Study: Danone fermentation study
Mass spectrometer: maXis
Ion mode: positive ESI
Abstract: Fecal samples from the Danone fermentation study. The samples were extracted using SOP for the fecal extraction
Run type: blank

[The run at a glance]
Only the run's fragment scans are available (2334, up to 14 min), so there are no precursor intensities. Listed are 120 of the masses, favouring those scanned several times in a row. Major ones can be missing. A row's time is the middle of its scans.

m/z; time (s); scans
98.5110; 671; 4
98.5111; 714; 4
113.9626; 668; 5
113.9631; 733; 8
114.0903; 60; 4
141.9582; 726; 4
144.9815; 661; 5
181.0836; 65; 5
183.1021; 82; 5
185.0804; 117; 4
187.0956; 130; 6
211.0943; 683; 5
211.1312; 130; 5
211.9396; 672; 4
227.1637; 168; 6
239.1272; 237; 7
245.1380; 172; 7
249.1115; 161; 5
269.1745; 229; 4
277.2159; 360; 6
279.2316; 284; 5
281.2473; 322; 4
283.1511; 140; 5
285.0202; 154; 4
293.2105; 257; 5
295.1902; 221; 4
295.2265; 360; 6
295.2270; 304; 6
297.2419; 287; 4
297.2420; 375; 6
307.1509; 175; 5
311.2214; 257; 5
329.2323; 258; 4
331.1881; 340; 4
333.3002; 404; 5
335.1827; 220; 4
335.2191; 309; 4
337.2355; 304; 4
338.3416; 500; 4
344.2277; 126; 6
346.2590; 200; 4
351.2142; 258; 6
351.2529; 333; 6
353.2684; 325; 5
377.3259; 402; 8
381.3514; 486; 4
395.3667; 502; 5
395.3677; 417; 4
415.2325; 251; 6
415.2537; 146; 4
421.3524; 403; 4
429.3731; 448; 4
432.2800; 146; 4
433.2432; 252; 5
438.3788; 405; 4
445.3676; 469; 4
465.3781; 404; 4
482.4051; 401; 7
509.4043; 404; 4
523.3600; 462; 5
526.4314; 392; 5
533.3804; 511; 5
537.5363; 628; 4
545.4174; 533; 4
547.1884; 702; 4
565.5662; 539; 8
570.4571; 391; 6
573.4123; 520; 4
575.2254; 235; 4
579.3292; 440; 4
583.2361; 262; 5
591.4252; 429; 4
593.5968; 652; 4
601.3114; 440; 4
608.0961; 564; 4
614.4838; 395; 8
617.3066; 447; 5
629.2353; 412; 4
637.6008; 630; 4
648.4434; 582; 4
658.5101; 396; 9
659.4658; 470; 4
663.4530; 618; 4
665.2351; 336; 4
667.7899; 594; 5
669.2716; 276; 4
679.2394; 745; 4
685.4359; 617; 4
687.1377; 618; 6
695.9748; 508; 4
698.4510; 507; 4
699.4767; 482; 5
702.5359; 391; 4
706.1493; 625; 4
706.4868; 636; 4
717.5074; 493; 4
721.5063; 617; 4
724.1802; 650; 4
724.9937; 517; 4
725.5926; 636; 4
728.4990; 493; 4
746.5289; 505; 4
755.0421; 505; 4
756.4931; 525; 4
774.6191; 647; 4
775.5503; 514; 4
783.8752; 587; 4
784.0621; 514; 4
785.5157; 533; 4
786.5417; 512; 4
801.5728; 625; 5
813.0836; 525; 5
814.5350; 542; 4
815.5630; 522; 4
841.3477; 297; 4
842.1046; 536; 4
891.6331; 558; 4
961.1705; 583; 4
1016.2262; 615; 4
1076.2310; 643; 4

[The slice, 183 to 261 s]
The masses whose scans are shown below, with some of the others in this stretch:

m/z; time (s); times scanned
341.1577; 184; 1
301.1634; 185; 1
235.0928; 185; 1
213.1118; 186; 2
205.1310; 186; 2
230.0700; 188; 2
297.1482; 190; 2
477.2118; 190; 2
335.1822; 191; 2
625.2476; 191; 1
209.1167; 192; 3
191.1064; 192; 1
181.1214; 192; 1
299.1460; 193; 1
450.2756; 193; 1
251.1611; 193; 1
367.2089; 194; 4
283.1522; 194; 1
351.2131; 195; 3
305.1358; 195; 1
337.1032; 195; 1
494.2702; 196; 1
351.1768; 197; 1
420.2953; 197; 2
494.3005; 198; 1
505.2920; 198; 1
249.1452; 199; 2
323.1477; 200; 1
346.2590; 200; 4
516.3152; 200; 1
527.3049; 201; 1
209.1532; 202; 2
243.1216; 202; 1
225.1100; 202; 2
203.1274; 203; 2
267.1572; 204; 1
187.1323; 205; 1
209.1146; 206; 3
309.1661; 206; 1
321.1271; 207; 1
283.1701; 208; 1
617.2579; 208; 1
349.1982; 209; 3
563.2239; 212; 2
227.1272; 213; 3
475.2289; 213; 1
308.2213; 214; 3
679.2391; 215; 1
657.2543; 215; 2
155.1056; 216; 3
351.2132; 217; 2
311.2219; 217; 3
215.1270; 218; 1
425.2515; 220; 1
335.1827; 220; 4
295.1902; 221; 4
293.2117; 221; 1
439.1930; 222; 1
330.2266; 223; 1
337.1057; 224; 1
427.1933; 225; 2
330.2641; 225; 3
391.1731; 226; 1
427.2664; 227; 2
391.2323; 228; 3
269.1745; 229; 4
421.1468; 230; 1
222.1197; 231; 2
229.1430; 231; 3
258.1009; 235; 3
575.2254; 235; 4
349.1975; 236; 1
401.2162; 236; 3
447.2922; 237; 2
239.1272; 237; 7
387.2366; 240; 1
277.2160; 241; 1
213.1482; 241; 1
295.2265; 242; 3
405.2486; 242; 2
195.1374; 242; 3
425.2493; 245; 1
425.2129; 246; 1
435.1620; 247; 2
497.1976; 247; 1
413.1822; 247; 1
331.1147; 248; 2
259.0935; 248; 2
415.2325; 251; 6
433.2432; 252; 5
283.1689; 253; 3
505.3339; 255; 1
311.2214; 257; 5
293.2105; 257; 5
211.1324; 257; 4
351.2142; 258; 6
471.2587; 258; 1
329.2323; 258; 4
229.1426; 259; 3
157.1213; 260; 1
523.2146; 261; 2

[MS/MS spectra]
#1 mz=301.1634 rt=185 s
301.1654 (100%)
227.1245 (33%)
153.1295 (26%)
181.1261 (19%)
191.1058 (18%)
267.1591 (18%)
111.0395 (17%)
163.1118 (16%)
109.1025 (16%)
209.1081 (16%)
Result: Ion formula probably C15H25O6+. This scan alone may not settle the call.

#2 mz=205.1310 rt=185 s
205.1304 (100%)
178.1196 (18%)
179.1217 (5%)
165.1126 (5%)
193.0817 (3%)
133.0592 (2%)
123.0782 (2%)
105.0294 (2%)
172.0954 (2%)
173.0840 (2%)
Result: Ion formula C10H18N2NaO+; adduct and structure open. This scan alone may not settle the call. Estimated probability 0.92.
Peaks: 123.0782 C6H12NaO+ (C4H6N2 lost); 178.1196 C9H17NNaO+ (HCN lost); 205.1304 C10H18N2NaO+ (precursor)

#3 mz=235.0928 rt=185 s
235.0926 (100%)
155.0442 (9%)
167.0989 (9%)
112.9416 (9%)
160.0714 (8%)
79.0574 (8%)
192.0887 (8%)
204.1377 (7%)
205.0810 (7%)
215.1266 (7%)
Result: Ion formula probably C11H16NaO4+. This ion alone may not settle the call.

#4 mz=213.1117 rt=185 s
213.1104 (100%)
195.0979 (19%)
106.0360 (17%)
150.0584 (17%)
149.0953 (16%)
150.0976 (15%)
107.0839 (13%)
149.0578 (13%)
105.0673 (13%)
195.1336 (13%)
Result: Ion formula probably C11H17O4+.

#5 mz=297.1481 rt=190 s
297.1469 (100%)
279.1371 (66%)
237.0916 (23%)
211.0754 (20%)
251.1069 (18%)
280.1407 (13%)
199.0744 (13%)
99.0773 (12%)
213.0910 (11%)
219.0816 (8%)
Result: Likely formula C19H20O3 ([M+H]+, ion C19H21O3+). Estimated probability 0.80.
Peaks: 199.0744 C13H11O2+ (C6H10O lost); 211.0754 C14H11O2+ (C5H10O lost); 213.0910 C14H13O2+ (C5H8O lost); 237.0916 C16H13O2+ (C3H8O lost); 251.1069 C17H15O2+ (C2H6O lost); 279.1371 C19H19O2+ (H2O lost); 297.1469 C19H21O3+ (precursor)

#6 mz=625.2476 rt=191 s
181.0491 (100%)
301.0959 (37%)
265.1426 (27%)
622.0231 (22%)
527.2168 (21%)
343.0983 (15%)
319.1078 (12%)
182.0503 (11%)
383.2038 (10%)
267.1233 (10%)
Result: Ion formula probably C30H41O14+. This scan alone may not settle the call. Estimated probability 0.82.
Ranked candidates for C30H40O14 [M+H]+: COc1cc(C(=O)OCC2OC(OC3CC4(C)COC(C)(C3)C4(O)C=CC(C)=CC(=O)O)C(O)C(O)C2O)cc(OC)c1O 24%; not listed 76%
Peaks: 181.0491 C9H9O4+; 265.1426 C15H21O4+; 267.1233 C14H19O5+; 383.2038 C20H31O7+

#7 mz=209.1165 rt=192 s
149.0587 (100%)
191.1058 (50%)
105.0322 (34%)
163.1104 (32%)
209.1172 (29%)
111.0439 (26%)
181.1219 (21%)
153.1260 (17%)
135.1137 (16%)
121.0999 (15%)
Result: Likely formula C12H16O3 ([M+H]+, ion C12H17O3+). This scan alone may not settle the call. Estimated probability 0.88.
Peaks: 111.0439 C6H7O2+ (C6H10O lost); 149.0587 C9H9O2+ (C3H8O lost); 181.1219 C11H17O2+ (CO lost); 191.1058 C12H15O2+ (H2O lost); 209.1172 C12H17O3+ (precursor)

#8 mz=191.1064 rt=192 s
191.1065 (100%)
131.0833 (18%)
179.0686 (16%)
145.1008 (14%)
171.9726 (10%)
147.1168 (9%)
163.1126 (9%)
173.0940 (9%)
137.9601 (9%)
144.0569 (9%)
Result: Ion formula C12H15O2+; adduct and structure open.

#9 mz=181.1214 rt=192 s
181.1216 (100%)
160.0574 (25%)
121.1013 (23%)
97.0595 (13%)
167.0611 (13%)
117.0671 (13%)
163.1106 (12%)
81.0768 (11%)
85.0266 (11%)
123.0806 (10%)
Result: Ion formula probably C11H17O2+.

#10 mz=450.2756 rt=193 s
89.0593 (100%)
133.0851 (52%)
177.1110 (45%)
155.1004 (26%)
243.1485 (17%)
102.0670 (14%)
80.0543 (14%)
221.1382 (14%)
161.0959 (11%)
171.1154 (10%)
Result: By mass alone: 89.0593 C4H9O2+. Commonly read as 89.0593 (polyethylene glycol unit), though other structures fit.

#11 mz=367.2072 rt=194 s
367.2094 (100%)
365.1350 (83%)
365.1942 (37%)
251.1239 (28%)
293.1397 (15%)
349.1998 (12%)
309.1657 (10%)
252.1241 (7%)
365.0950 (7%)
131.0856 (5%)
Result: Ion formula probably C18H32NaO6+. This scan alone may not settle the call.

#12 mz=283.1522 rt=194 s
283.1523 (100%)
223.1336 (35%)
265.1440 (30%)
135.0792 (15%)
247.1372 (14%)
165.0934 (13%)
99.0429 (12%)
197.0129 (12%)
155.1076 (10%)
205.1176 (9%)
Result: Ion formula probably C15H23O5+. This scan alone may not settle the call.

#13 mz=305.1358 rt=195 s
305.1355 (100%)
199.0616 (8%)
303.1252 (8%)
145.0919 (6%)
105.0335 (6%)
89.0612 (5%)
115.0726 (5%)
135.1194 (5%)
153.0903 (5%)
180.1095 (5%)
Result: Ion formula probably C15H22NaO5+. This scan alone may not settle the call.

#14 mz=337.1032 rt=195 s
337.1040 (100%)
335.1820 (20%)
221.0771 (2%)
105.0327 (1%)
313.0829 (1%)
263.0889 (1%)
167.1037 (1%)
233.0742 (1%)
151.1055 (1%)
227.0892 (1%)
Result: Ion formula probably C18H18NaO5+. This scan alone may not settle the call.

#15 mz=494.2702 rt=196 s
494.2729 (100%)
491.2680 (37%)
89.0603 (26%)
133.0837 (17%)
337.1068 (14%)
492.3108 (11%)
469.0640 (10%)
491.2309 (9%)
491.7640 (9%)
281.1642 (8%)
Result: Ion formula probably C24H41NNaO8+. This ion alone may not settle the call.

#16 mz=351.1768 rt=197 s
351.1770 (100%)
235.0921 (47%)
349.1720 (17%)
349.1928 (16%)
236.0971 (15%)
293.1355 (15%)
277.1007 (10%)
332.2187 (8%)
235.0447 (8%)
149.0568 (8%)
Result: Ion formula probably C17H28NaO6+. This scan alone may not settle the call.

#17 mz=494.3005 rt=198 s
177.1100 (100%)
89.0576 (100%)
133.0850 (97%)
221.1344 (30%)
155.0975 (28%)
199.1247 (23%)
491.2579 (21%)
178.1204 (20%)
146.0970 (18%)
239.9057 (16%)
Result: By mass alone: 146.0970 C10H12N+.

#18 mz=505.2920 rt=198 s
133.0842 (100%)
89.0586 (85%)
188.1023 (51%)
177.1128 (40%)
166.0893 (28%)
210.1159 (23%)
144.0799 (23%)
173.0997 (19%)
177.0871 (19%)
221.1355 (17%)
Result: By mass alone: 144.0799 C10H10N+.

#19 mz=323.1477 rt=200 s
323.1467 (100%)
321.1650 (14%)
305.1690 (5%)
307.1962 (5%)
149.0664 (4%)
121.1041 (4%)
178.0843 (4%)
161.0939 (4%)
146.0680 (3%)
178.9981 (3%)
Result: Ion formula probably C15H24NaO6+. The call may need more than this one scan.

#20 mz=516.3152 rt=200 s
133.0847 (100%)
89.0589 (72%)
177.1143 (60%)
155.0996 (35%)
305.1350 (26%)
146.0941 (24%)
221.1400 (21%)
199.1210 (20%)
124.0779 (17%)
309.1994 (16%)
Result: Ion formula probably C26H46NO9+. This scan alone may not settle the call.

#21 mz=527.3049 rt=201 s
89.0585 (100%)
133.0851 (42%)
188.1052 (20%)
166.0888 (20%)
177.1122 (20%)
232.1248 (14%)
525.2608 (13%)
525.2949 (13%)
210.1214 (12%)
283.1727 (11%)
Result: Ion formula probably C24H47O12+. This scan alone may not settle the call.

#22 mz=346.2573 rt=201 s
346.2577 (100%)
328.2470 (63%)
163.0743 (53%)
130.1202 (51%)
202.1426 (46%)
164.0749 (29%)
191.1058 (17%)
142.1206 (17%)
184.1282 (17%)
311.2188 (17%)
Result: Ion formula probably C18H36NO5+. This scan alone may not settle the call.

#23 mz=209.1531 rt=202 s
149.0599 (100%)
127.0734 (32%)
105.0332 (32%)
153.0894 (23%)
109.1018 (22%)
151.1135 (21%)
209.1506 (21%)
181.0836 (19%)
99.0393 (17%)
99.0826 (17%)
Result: Ion formula probably C13H21O2+. Much of the strong signal is not assigned to this ion.

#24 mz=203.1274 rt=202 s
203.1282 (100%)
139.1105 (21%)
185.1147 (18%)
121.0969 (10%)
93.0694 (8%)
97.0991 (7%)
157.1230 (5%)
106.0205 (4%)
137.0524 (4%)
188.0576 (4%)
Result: Likely formula C10H18O4 ([M+H]+, ion C10H19O4+).

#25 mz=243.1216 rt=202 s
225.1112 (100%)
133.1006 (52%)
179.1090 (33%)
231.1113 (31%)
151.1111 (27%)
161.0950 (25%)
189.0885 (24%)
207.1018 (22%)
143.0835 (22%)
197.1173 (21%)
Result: Ion formula probably C12H19O5+. This ion alone may not settle the call.

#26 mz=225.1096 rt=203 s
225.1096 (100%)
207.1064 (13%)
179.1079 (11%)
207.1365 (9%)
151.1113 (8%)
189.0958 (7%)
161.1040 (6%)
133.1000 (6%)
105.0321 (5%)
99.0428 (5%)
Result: Comes out with scan 24, and the two masses fit one molecule, C10H18O4, as [M+H]+ there and [M+Na]+ here. That would make the ion C10H18NaO4+.

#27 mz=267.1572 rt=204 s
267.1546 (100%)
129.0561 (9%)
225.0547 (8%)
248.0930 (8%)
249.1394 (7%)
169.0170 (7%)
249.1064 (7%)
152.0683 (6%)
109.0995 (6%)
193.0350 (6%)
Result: Ion formula probably C13H24NaO4+. This scan alone may not settle the call.

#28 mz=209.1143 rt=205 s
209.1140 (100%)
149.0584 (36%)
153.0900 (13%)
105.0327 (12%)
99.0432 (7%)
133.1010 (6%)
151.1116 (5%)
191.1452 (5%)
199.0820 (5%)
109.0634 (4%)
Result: Ion formula probably C10H18NaO3+. This scan alone may not settle the call.

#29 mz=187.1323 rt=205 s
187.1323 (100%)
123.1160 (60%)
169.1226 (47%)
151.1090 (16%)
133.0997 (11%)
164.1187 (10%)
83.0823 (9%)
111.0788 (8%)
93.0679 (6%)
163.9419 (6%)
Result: Likely formula C10H18O3 ([M+H]+, ion C10H19O3+). Estimated probability 0.87.
Ranked candidates for C10H18O3 [M+H]+: 5-[(1R)-1-hydroxy-3-methylbutyl]-3-methyloxolan-2-one, CC(C)CC(O)C1CC(C)C(=O)O1 16%; 3-butyl-4-[(2R)-2-hydroxypropyl]oxetan-2-one, CCCCC1C(=O)OC1CC(C)O 15%; 3-(3-hydroxypentan-3-yl)-5-methyloxolan-2-one, CCC(O)(CC)C1CC(C)OC1=O 8%; not listed 61%
Peaks: 123.1160 C9H15+ (CH2O2 + H2O lost); 169.1226 C10H17O2+ (H2O lost); 187.1323 C10H19O3+ (precursor)

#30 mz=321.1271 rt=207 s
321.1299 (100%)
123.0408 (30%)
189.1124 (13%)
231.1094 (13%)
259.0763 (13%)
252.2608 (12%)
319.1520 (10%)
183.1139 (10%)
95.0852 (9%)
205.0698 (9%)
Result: By mass alone: 95.0852 C7H11+.

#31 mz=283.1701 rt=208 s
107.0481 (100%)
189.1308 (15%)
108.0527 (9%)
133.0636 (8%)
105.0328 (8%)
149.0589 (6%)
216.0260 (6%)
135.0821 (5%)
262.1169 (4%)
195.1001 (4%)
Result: Ion formula C19H23O2+; adduct and structure open. This scan alone may not settle the call. Estimated probability 0.95.
Peaks: 105.0328 C7H5O+; 107.0481 C7H7O+; 133.0636 C9H9O+; 149.0589 C9H9O2+

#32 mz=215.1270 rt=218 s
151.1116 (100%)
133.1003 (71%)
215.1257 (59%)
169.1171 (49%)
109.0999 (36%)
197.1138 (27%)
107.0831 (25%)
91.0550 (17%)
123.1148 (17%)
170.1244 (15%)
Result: Mass differences fit CH2O2 + H2O to 151.1116.

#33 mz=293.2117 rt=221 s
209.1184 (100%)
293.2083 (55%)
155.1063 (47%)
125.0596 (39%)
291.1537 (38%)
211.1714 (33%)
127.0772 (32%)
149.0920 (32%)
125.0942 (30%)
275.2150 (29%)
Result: Ion formula probably C18H29O3+. This scan alone may not settle the call.

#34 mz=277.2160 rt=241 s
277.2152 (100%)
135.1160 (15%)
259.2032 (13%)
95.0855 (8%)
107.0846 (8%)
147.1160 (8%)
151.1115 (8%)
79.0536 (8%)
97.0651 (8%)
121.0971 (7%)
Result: Ion formula C18H29O2+; adduct and structure open. Estimated probability 1.00.
Peaks: 79.0536 C6H7+; 95.0855 C7H11+; 97.0651 C6H9O+; 107.0846 C8H11+; 135.1160 C10H15+; 147.1160 C11H15+; 151.1115 C10H15O+; 277.2152 C18H29O2+ (precursor)

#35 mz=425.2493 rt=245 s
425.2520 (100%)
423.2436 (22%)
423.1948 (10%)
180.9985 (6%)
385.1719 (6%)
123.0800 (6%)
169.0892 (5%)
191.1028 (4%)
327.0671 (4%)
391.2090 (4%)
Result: No annotation.

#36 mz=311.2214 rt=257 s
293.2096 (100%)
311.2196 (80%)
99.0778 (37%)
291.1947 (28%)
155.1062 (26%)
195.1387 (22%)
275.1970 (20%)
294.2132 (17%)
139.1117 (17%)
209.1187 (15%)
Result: Likely formula C18H30O4 ([M+H]+, ion C18H31O4+). Estimated probability 0.71.
Peaks: 139.1117 C9H15O+; 155.1062 C9H15O2+; 195.1387 C12H19O2+; 293.2096 C18H29O3+ (H2O lost); 311.2196 C18H31O4+ (precursor)

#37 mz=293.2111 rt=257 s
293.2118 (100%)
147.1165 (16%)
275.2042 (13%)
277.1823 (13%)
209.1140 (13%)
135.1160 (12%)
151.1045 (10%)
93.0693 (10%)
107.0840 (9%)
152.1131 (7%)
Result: Comes out with scan 36, and together they fit one molecule, C18H30O4, as [M+H]+ there and [M+H-H2O]+ here. So this ion is probably C18H29O3+.

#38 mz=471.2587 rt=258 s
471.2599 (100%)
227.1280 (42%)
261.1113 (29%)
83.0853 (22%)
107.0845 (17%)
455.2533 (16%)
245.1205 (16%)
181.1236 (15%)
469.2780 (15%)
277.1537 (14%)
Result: By mass alone: 107.0845 C8H11+, 83.0853 C6H11+.

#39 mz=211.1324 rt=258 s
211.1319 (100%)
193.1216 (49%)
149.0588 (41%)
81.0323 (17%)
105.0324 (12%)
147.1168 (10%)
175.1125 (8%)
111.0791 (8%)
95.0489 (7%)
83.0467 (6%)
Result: Likely formula C12H18O3 ([M+H]+, ion C12H19O3+). Estimated probability 0.82.
Peaks: 95.0489 C6H7O+; 105.0324 C7H5O+; 147.1168 C11H15+ (CH2O2 + H2O lost); 149.0588 C9H9O2+; 175.1125 C12H15O+ (2 H2O lost); 193.1216 C12H17O2+ (H2O lost); 211.1319 C12H19O3+ (precursor)

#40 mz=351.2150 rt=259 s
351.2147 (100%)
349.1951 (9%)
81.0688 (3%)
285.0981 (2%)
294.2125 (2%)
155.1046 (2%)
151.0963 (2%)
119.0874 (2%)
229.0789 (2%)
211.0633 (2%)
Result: Ion formula probably C20H31O5+. This scan alone may not settle the call.

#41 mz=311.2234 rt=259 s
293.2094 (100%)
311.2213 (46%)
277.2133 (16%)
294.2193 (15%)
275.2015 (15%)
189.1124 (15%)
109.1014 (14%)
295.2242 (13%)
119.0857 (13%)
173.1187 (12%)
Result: Ion formula C18H31O4+; adduct and structure open. This scan alone may not settle the call. Estimated probability 0.97.
Peaks: 109.1014 C8H13+; 119.0857 C9H11+; 189.1124 C9H17O4+; 275.2015 C18H27O2+ (2 H2O lost); 293.2094 C18H29O3+ (H2O lost); 294.2193 C18H30O3+•; 311.2213 C18H31O4+ (precursor)

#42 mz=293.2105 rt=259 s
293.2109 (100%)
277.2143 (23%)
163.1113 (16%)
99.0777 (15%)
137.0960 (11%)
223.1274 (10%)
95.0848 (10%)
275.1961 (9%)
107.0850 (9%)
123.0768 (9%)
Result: Comes out with scan 36, and the two masses fit one molecule, C18H30O4, as [M+H]+ there and [M+H-H2O]+ here. The ion is then C18H29O3+.

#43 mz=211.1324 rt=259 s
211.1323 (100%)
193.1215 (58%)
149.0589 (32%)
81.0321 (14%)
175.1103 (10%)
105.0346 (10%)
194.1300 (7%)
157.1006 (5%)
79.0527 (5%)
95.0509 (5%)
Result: Ion formula C12H19O3+; adduct and structure open. This scan alone may not settle the call. Estimated probability 0.98.
Peaks: 149.0589 C9H9O2+; 157.1006 C12H13+ (3 H2O lost); 193.1215 C12H17O2+ (H2O lost); 194.1300 C12H18O2+•; 211.1323 C12H19O3+ (precursor)

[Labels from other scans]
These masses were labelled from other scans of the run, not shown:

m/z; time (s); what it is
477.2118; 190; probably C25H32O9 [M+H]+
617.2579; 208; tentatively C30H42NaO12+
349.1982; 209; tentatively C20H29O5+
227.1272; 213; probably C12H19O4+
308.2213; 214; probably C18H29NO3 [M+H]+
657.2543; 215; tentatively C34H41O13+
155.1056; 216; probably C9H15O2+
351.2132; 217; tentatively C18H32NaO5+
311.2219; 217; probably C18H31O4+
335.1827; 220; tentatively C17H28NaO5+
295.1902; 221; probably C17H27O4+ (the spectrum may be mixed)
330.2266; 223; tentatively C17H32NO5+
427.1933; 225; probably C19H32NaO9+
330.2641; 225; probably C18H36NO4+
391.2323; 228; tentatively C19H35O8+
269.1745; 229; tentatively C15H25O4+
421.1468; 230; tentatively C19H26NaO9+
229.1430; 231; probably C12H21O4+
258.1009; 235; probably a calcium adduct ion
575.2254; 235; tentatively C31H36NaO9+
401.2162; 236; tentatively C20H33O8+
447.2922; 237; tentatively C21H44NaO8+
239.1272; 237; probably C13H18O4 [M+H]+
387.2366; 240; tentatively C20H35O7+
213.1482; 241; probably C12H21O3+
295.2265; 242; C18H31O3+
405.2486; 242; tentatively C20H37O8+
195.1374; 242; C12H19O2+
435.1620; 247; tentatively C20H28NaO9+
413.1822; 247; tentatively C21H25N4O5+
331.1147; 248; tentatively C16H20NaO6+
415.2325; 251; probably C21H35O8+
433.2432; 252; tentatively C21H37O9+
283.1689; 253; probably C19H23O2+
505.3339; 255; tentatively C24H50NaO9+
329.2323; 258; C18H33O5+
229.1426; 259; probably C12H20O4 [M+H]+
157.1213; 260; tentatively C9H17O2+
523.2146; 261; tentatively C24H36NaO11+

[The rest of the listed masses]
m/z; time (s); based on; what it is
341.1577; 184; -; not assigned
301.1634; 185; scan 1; tentatively C15H25O6+
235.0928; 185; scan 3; tentatively C11H16NaO4+
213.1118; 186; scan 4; tentatively C11H17O4+
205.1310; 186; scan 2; probably C10H18N2NaO+
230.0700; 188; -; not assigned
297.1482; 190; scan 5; probably C19H20O3 [M+H]+
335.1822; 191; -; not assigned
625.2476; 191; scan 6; tentatively C30H41O14+
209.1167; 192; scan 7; probably C12H16O3 [M+H]+
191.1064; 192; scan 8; probably C12H15O2+
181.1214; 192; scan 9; tentatively C11H17O2+
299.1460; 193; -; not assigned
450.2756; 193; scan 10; not assigned
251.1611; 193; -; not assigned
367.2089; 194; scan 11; tentatively C18H32NaO6+
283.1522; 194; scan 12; tentatively C15H23O5+
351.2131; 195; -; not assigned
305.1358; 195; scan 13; tentatively C15H22NaO5+
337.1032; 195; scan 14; tentatively C18H18NaO5+
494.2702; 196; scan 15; tentatively C24H41NNaO8+
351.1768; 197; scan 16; tentatively C17H28NaO6+
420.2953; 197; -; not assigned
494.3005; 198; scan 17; not assigned
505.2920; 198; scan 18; not assigned
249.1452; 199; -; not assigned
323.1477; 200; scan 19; tentatively C15H24NaO6+
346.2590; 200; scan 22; tentatively C18H36NO5+
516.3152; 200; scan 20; tentatively C26H46NO9+
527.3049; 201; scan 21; tentatively C24H47O12+
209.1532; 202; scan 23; tentatively C13H21O2+ (the spectrum may be mixed)
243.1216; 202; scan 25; tentatively C12H19O5+
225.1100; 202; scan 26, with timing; probably [M+Na]+ of the molecule that gives 203.1274 (C10H18O4)
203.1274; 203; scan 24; probably C10H18O4 [M+H]+
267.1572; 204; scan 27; tentatively C13H24NaO4+
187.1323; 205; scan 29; probably C10H18O3 [M+H]+
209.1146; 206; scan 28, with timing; probably [M+Na]+ of the molecule that gives 187.1323 (C10H18O3)
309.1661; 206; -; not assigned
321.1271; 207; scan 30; not assigned
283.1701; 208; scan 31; probably C19H23O2+
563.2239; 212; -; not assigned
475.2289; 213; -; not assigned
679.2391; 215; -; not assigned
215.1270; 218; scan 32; not assigned
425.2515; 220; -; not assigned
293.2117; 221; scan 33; tentatively C18H29O3+
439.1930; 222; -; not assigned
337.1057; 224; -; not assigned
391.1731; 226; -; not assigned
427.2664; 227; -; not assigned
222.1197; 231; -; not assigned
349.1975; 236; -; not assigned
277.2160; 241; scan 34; C18H29O2+
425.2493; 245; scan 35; not assigned
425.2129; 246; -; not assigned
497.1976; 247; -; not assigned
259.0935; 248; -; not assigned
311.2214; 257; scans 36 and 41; probably C18H30O4 [M+H]+
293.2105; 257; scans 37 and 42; probably C18H29O3+
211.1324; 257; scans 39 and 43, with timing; probably [M+H-H2O]+ of the molecule that gives 229.1426 (C12H20O4)
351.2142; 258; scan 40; tentatively C20H31O5+
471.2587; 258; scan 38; not assigned

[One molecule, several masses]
- At 203 s, 2 masses probably come from one molecule, C10H18O4: 203.1274 [M+H]+ and 225.1100 [M+Na]+.
- At 205 s, 2 masses probably come from one molecule, C10H18O3: 187.1323 [M+H]+ and 209.1146 [M+Na]+.
- At 259 s, 2 masses probably come from one molecule, C12H20O4: 229.1426 [M+H]+ and 211.1324 [M+H-H2O]+.